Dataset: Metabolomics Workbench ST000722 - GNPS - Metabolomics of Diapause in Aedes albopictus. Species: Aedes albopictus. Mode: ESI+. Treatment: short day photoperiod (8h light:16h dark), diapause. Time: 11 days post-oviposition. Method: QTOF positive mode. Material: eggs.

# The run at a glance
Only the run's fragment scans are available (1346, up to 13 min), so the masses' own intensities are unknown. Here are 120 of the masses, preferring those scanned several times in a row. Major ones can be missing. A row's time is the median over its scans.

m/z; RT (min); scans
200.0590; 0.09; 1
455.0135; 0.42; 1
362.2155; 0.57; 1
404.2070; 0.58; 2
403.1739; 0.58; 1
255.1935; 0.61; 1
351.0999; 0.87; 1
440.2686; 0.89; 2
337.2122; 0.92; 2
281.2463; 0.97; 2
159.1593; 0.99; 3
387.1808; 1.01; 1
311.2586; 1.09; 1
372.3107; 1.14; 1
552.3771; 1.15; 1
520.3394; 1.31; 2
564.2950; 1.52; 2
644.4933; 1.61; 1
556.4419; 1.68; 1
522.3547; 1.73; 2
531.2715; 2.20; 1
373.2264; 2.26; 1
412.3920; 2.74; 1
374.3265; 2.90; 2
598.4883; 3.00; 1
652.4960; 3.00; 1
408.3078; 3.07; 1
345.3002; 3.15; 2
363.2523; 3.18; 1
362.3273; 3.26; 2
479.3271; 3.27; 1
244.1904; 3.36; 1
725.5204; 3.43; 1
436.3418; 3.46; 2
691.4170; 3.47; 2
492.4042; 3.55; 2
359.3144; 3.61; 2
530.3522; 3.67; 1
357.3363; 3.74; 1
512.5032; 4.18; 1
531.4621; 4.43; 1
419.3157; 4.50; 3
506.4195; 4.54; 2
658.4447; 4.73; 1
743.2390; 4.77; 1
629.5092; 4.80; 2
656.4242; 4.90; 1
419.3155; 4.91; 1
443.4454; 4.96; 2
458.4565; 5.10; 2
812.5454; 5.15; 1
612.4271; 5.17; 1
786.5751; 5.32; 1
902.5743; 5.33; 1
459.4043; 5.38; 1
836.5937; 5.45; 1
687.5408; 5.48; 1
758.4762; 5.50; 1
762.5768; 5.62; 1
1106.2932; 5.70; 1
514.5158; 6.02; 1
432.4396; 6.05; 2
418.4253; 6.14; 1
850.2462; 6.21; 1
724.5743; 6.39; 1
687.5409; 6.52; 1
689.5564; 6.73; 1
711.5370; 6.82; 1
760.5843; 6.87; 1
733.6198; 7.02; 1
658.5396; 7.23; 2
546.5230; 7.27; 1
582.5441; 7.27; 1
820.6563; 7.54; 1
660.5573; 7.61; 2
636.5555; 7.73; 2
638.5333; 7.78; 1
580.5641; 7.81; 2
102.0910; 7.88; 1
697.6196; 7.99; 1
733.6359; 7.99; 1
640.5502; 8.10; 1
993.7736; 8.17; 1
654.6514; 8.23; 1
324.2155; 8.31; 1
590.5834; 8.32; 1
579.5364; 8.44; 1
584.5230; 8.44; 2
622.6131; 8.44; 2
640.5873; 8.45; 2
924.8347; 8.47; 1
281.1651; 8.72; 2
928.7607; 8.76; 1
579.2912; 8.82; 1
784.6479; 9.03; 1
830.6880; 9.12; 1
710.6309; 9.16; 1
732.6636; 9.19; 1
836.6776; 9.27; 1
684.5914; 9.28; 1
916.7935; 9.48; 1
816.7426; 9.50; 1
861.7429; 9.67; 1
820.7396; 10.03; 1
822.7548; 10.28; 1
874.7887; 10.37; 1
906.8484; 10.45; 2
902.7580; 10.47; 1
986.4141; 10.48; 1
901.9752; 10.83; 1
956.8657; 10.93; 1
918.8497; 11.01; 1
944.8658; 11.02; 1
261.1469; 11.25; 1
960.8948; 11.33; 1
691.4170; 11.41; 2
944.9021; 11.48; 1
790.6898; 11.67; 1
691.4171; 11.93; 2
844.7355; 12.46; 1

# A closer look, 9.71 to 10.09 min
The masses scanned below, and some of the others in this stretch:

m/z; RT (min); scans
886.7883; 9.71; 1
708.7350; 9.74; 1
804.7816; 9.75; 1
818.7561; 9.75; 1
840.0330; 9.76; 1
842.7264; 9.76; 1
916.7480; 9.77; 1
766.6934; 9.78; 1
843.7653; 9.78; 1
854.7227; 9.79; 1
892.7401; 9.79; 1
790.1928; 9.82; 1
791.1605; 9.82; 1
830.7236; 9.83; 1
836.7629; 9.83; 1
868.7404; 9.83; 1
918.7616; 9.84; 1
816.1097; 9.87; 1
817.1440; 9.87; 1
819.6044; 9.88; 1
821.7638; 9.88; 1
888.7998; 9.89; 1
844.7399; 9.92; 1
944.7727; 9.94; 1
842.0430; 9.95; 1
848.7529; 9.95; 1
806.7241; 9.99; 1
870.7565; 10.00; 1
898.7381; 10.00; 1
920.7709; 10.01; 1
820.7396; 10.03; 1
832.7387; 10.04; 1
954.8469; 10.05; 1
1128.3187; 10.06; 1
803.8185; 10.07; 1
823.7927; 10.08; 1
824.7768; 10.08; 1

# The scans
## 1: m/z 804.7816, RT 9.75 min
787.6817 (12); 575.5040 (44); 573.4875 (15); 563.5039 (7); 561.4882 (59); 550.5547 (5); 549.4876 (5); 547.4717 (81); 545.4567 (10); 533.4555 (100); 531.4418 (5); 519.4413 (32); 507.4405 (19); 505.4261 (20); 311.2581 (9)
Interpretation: Best ion formula, uncertain: C52H102NO4+. Much of the strong signal is not assigned to this ion.

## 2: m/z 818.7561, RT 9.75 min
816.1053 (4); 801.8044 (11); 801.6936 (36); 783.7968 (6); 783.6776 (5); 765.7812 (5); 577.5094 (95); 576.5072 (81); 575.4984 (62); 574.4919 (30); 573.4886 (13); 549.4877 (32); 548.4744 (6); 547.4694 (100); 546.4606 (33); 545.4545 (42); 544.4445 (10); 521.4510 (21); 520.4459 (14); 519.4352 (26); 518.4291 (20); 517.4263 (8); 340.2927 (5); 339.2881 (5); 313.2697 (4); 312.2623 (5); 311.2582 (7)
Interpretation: Best ion formula, uncertain: C52H100NO5+.
Peaks:
- 576.5072 = C37H68O4+•
- 575.4984 = C37H67O4+
- 574.4919 = C37H66O4+•
- 549.4877 = C35H65O4+
- 547.4694 = C35H63O4+
- 546.4606 = C35H62O4+•
- 520.4459 = C33H60O4+•
- 518.4291 = C33H58O4+•
- 339.2881 = C21H39O3+
- 311.2582 = C19H35O3+

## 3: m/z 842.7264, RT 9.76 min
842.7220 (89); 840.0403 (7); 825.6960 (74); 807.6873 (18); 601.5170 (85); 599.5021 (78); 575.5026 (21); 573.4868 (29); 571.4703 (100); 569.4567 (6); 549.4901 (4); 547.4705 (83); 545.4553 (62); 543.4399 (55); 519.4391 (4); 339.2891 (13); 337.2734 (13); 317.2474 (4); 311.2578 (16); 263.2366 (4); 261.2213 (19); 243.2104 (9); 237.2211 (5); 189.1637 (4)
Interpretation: [M+NH4]+ of TG 50:5, C53H92O6 (rule-based lipid annotation).
Peaks:
- 842.7220 = precursor
- 825.6960 = C53H93O6+ (NH3 lost)
- 807.6873 = C53H91O5+ (H2O + NH3 lost)
- 601.5170 = C39H69O4+
- 599.5021 = C39H67O4+
- 575.5026 = C37H67O4+
- 573.4868 = C37H65O4+
- 571.4703 = C37H63O4+
- 569.4567 = C37H61O4+
- 547.4705 = C35H63O4+
- 545.4553 = C35H61O4+
- 543.4399 = C35H59O4+
- 519.4391 = C33H59O4+
- 339.2891 = C21H39O3+
- 337.2734 = C21H37O3+
- 317.2474 = C21H33O2+
- 311.2578 = C19H35O3+
- 263.2366 = C18H31O+
- 261.2213 = C18H29O+
- 243.2104 = C18H27+
- 237.2211 = C16H29O+
- 189.1637 = C14H21+

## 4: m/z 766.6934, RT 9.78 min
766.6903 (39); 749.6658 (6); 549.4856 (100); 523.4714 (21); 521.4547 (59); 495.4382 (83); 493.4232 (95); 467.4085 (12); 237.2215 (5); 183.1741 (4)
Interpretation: Lipid: TG 44:1 (C47H88O6, [M+NH4]+).
Peaks:
- 766.6903 = precursor
- 749.6658 = C47H89O6+ (NH3 lost)
- 549.4856 = C35H65O4+
- 523.4714 = C33H63O4+
- 521.4547 = C33H61O4+
- 495.4382 = C31H59O4+
- 493.4232 = C31H57O4+
- 467.4085 = C29H55O4+
- 237.2215 = C16H29O+
- 183.1741 = C12H23O+

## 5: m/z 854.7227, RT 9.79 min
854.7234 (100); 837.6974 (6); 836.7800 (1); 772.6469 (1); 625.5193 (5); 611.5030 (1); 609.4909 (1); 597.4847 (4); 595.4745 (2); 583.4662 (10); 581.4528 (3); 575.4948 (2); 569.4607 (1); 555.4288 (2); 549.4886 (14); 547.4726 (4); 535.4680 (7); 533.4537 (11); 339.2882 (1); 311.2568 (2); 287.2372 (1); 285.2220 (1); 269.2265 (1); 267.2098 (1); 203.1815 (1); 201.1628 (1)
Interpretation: Lipid: TG 51:6 (C54H92O6, [M+NH4]+). Only the total of carbons and double bonds is known.
Peaks:
- 854.7234 = precursor
- 837.6974 = C54H93O6+ (NH3 lost)
- 772.6469 = C48H86NO6+ (C6H10 lost)
- 625.5193 = C41H69O4+
- 611.5030 = C40H67O4+
- 597.4847 = C39H65O4+
- 595.4745 = C39H63O4+
- 581.4528 = C38H61O4+
- 555.4288 = C35H57NO4+•
- 549.4886 = C35H65O4+
- 547.4726 = C35H63O4+
- 535.4680 = C34H63O4+
- 533.4537 = C34H61O4+
- 339.2882 = C21H39O3+
- 311.2568 = C19H35O3+
- 287.2372 = C20H31O+
- 285.2220 = C20H29O+
- 269.2265 = C20H29+
- 267.2098 = C20H27+
- 201.1628 = C15H21+

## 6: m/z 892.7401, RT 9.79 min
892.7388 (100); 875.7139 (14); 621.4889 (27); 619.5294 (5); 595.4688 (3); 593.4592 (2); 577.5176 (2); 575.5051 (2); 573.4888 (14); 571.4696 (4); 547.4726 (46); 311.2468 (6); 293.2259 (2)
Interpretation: Level 3: TG 54:8 | C57H94O6 | [M+NH4]+. Sum composition; the individual chains are not resolved.
Peaks:
- 892.7388 = precursor
- 875.7139 = C57H95O6+ (NH3 lost)
- 621.4889 = C41H65O4+
- 619.5294 = C39H71O5+
- 595.4688 = C39H63O4+
- 593.4592 = C39H61O4+
- 577.5176 = C37H69O4+
- 573.4888 = C37H65O4+
- 571.4696 = C37H63O4+
- 547.4726 = C35H63O4+
- 293.2259 = C22H29+

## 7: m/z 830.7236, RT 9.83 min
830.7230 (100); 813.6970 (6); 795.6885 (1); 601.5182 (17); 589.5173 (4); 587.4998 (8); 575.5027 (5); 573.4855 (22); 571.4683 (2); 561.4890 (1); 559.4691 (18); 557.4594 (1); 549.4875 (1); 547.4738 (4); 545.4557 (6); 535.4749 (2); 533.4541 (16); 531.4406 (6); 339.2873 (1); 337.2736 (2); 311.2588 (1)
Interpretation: Lipid: TG 49:4 (C52H92O6, [M+NH4]+). Sum composition; the individual chains are not resolved.
Peaks:
- 830.7230 = precursor
- 813.6970 = C52H93O6+ (NH3 lost)
- 795.6885 = C52H91O5+ (H2O + NH3 lost)
- 601.5182 = C39H69O4+
- 589.5173 = C38H69O4+
- 587.4998 = C38H67O4+
- 575.5027 = C37H67O4+
- 573.4855 = C37H65O4+
- 571.4683 = C37H63O4+
- 561.4890 = C36H65O4+
- 559.4691 = C36H63O4+
- 549.4875 = C35H65O4+
- 547.4738 = C35H63O4+
- 545.4557 = C35H61O4+
- 533.4541 = C34H61O4+
- 531.4406 = C34H59O4+
- 339.2873 = C21H39O3+
- 337.2736 = C21H37O3+
- 311.2588 = C19H35O3+

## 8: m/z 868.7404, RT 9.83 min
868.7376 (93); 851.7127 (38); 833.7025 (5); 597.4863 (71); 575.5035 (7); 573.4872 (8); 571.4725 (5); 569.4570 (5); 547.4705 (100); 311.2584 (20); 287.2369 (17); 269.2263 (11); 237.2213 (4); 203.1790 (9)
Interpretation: Level 3: TG 52:6 | C55H94O6 | [M+NH4]+. Sum composition; the individual chains are not resolved.
Peaks:
- 868.7376 = precursor
- 851.7127 = C55H95O6+ (NH3 lost)
- 833.7025 = C55H93O5+ (H2O + NH3 lost)
- 597.4863 = C39H65O4+
- 575.5035 = C37H67O4+
- 573.4872 = C37H65O4+
- 571.4725 = C37H63O4+
- 569.4570 = C37H61O4+
- 547.4705 = C35H63O4+
- 311.2584 = C19H35O3+
- 287.2369 = C20H31O+
- 269.2263 = C20H29+
- 237.2213 = C16H29O+
- 203.1790 = C15H23+

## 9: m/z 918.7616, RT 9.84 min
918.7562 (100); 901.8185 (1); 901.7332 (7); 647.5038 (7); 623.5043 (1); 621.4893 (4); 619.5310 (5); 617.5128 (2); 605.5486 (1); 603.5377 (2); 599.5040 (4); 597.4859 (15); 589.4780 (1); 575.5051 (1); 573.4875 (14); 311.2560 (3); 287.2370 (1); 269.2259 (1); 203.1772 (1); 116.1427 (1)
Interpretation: Ion formula C59H100NO6+; adduct and structure open. Class: Glycerolipids.
Peaks:
- 918.7562 = precursor
- 647.5038 = C43H67O4+
- 623.5043 = C41H67O4+
- 621.4893 = C41H65O4+
- 617.5128 = C39H69O5+
- 605.5486 = C39H73O4+
- 599.5040 = C39H67O4+
- 597.4859 = C39H65O4+
- 589.4780 = C37H65O5+
- 573.4875 = C37H65O4+
- 311.2560 = C19H35O3+
- 287.2370 = C20H31O+
- 269.2259 = C20H29+

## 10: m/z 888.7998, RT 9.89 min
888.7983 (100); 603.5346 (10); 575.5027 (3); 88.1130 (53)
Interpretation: Ion formula C56H106NO6+; adduct and structure open.
Peaks:
- 888.7983 = precursor
- 603.5346 = C39H71O4+
- 575.5027 = C37H67O4+

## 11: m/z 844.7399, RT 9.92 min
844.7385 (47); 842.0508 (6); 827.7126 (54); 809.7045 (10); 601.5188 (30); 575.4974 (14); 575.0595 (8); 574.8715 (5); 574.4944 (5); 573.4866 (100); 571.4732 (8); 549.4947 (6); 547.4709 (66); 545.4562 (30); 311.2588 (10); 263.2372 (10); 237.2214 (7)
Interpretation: [M+NH4]+ of TG 50:4, C53H94O6 (rule-based lipid annotation).
Peaks:
- 844.7385 = precursor
- 827.7126 = C53H95O6+ (NH3 lost)
- 809.7045 = C53H93O5+ (H2O + NH3 lost)
- 601.5188 = C39H69O4+
- 573.4866 = C37H65O4+
- 571.4732 = C37H63O4+
- 547.4709 = C35H63O4+
- 545.4562 = C35H61O4+
- 311.2588 = C19H35O3+
- 263.2372 = C18H31O+
- 237.2214 = C16H29O+

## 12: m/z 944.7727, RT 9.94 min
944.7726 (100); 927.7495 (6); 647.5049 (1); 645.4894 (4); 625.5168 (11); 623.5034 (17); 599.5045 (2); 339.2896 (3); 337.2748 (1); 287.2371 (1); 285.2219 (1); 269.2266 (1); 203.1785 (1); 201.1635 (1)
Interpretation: [M+NH4]+ of TG 58:10, C61H98O6 (rule-based lipid annotation).
Peaks:
- 944.7726 = precursor
- 647.5049 = C43H67O4+
- 645.4894 = C43H65O4+
- 625.5168 = C41H69O4+
- 623.5034 = C41H67O4+
- 599.5045 = C39H67O4+
- 339.2896 = C21H39O3+
- 337.2748 = C21H37O3+
- 287.2371 = C20H31O+
- 285.2219 = C20H29O+
- 269.2266 = C20H29+
- 203.1785 = C15H23+
- 201.1635 = C15H21+

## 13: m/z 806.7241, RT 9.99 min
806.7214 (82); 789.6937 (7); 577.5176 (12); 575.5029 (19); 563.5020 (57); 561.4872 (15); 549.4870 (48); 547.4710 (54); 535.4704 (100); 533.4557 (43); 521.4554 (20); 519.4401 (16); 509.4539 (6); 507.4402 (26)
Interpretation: Level 3: TG 47:2 | C50H92O6 | [M+NH4]+.
Peaks:
- 806.7214 = precursor
- 789.6937 = C50H93O6+ (NH3 lost)
- 577.5176 = C37H69O4+
- 575.5029 = C37H67O4+
- 563.5020 = C36H67O4+
- 561.4872 = C36H65O4+
- 549.4870 = C35H65O4+
- 547.4710 = C35H63O4+
- 535.4704 = C34H63O4+
- 533.4557 = C34H61O4+
- 521.4554 = C33H61O4+
- 519.4401 = C33H59O4+
- 509.4539 = C32H61O4+
- 507.4402 = C32H59O4+

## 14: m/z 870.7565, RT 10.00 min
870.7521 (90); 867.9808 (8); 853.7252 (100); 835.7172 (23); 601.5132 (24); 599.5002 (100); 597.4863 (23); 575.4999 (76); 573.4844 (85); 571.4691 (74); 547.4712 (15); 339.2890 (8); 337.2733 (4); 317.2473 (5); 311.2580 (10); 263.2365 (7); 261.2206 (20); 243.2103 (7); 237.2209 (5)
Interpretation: Level 3: TG 52:5 | C55H96O6 | [M+NH4]+.
Peaks:
- 870.7521 = precursor
- 853.7252 = C55H97O6+ (NH3 lost)
- 835.7172 = C55H95O5+ (H2O + NH3 lost)
- 599.5002 = C39H67O4+
- 597.4863 = C39H65O4+
- 575.4999 = C37H67O4+
- 573.4844 = C37H65O4+
- 571.4691 = C37H63O4+
- 547.4712 = C35H63O4+
- 339.2890 = C21H39O3+
- 337.2733 = C21H37O3+
- 317.2473 = C21H33O2+
- 311.2580 = C19H35O3+
- 263.2365 = C18H31O+
- 261.2206 = C18H29O+
- 243.2103 = C18H27+
- 237.2209 = C16H29O+

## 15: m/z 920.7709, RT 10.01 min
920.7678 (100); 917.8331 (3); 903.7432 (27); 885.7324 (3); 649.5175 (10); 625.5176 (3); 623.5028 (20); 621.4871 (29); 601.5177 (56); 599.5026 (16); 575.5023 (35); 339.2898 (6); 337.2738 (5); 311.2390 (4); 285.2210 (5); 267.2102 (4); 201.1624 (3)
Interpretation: triacylglycerol; TG 56:8; C59H98O6; [M+NH4]+. Sum composition; the individual chains are not resolved.
Peaks:
- 920.7678 = precursor
- 903.7432 = C59H99O6+ (NH3 lost)
- 885.7324 = C59H97O5+ (H2O + NH3 lost)
- 649.5175 = C43H69O4+
- 625.5176 = C41H69O4+
- 623.5028 = C41H67O4+
- 621.4871 = C41H65O4+
- 601.5177 = C39H69O4+
- 599.5026 = C39H67O4+
- 575.5023 = C37H67O4+
- 339.2898 = C21H39O3+
- 337.2738 = C21H37O3+
- 285.2210 = C20H29O+
- 267.2102 = C20H27+
- 201.1624 = C15H21+

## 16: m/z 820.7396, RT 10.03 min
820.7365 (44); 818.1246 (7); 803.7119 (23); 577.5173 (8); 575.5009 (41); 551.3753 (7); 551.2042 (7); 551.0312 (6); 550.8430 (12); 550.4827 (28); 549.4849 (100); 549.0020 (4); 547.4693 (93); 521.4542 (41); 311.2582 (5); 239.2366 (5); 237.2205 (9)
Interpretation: Ion formula C51H98NO6+; adduct and structure open. Class: Glycerolipids.
Peaks:
- 820.7365 = precursor
- 803.7119 = C51H95O6+ (NH3 lost)
- 577.5173 = C37H69O4+
- 575.5009 = C37H67O4+
- 550.4827 = C34H64NO4+
- 549.4849 = C35H65O4+
- 547.4693 = C35H63O4+
- 521.4542 = C33H61O4+
- 311.2582 = C19H35O3+
- 239.2366 = C16H31O+
- 237.2205 = C16H29O+

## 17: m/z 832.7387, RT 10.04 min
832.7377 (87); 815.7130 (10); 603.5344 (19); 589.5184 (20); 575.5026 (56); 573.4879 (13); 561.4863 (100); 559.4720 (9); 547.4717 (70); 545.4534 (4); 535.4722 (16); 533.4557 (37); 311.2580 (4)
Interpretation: Level 3: TG 49:3 | C52H94O6 | [M+NH4]+.
Peaks:
- 832.7377 = precursor
- 815.7130 = C52H95O6+ (NH3 lost)
- 603.5344 = C39H71O4+
- 589.5184 = C38H69O4+
- 575.5026 = C37H67O4+
- 573.4879 = C37H65O4+
- 561.4863 = C36H65O4+
- 559.4720 = C36H63O4+
- 547.4717 = C35H63O4+
- 545.4534 = C35H61O4+
- 535.4722 = C34H63O4+
- 533.4557 = C34H61O4+
- 311.2580 = C19H35O3+

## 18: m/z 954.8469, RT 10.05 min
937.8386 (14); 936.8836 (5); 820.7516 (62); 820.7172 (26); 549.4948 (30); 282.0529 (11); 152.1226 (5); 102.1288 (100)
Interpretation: Best ion formula, uncertain: C61H112NO6+. A better scan would help confirm this.

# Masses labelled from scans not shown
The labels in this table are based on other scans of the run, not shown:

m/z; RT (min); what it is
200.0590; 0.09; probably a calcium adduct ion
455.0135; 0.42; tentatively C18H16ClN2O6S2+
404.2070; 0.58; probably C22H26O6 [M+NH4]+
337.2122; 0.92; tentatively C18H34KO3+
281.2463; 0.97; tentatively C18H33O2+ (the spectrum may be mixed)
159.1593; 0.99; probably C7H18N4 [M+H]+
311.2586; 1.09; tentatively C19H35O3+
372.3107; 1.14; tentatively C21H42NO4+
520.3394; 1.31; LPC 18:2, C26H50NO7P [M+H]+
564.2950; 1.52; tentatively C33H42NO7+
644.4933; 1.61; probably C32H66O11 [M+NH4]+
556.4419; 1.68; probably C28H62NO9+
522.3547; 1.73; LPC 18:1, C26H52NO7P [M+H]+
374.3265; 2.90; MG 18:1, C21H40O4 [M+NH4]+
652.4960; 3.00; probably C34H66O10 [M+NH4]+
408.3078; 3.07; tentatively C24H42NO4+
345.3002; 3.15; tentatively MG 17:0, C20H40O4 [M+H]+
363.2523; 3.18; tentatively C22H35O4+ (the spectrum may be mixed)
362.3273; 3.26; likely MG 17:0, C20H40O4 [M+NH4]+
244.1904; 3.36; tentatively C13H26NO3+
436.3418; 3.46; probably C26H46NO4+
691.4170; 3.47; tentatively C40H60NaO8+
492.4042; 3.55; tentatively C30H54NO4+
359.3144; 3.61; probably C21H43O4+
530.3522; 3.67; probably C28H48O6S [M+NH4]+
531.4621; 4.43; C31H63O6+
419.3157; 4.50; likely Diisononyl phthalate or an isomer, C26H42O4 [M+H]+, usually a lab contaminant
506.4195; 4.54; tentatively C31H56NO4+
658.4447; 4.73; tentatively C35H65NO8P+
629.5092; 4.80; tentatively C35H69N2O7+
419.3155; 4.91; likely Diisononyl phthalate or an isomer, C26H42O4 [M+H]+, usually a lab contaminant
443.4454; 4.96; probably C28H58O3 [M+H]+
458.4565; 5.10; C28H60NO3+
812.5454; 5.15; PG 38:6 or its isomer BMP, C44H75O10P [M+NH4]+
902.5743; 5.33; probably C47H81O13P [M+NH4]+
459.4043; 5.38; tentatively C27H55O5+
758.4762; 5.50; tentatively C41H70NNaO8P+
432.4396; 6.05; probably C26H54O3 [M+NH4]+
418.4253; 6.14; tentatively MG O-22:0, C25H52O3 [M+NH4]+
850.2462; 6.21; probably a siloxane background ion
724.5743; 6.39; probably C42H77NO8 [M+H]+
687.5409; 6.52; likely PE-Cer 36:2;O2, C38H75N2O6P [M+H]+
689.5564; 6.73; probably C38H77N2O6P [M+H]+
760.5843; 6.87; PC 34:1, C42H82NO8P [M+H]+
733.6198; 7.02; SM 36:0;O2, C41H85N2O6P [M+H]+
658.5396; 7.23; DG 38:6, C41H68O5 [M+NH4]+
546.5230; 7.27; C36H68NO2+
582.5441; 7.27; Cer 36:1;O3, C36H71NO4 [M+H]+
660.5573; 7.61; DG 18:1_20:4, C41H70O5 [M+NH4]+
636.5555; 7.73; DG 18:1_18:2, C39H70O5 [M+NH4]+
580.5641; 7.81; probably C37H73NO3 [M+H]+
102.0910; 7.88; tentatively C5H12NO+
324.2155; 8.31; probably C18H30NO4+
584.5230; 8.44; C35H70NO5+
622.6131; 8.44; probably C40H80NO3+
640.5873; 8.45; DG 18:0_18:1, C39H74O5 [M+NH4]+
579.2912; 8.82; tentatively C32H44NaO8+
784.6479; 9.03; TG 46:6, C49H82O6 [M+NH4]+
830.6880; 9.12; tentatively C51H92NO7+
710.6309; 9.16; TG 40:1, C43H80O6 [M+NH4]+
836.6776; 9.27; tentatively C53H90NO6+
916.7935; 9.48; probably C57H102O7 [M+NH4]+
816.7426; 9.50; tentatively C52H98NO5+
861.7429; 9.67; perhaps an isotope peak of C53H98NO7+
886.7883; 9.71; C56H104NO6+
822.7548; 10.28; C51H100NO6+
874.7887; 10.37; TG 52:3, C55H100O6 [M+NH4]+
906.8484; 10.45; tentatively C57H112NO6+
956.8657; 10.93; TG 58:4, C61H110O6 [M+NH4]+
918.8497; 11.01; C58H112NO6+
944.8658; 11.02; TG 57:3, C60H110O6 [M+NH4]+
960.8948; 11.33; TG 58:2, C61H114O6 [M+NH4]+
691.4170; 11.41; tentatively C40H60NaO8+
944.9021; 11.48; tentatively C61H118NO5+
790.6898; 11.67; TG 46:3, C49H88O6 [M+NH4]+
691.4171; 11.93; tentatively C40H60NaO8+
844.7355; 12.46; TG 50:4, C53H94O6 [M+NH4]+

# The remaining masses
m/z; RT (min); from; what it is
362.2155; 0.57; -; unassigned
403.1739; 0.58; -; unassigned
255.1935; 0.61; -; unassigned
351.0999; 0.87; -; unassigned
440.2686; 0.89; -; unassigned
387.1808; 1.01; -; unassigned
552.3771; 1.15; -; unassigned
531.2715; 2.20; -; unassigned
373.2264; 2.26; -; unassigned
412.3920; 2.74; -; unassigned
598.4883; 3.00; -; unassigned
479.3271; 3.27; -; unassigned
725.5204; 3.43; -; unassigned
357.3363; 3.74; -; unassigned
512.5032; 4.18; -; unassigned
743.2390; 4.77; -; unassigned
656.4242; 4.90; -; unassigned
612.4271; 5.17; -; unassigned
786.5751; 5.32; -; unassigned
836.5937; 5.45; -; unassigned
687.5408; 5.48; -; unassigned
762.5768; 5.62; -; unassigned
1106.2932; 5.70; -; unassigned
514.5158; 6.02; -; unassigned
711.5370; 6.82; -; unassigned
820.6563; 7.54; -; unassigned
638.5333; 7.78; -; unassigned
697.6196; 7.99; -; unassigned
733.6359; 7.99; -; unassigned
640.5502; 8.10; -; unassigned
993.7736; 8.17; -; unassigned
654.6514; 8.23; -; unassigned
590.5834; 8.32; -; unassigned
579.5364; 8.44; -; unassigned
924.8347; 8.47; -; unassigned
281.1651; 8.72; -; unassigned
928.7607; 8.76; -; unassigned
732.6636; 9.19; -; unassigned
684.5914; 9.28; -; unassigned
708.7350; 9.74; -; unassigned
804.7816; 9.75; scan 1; tentatively C52H102NO4+ (the spectrum may be mixed)
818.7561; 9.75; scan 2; tentatively C52H100NO5+
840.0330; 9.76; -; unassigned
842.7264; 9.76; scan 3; TG 50:5, C53H92O6 [M+NH4]+
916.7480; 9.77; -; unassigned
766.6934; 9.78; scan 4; TG 44:1, C47H88O6 [M+NH4]+
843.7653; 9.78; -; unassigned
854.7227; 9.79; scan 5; TG 51:6, C54H92O6 [M+NH4]+
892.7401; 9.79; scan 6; TG 54:8, C57H94O6 [M+NH4]+
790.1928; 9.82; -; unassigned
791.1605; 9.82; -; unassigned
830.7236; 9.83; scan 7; TG 49:4, C52H92O6 [M+NH4]+
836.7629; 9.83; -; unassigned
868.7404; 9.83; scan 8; TG 52:6, C55H94O6 [M+NH4]+
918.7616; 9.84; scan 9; C59H100NO6+
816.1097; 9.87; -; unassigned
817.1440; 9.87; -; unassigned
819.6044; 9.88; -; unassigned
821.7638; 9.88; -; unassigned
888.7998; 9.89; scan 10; C56H106NO6+
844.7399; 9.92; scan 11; TG 50:4, C53H94O6 [M+NH4]+
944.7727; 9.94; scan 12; TG 58:10, C61H98O6 [M+NH4]+
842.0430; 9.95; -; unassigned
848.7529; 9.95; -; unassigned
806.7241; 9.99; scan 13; TG 47:2, C50H92O6 [M+NH4]+
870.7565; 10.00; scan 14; TG 52:5, C55H96O6 [M+NH4]+
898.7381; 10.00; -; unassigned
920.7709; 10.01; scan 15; TG 56:8, C59H98O6 [M+NH4]+
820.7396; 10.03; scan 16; C51H98NO6+
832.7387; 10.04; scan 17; TG 49:3, C52H94O6 [M+NH4]+
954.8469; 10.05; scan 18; tentatively C61H112NO6+
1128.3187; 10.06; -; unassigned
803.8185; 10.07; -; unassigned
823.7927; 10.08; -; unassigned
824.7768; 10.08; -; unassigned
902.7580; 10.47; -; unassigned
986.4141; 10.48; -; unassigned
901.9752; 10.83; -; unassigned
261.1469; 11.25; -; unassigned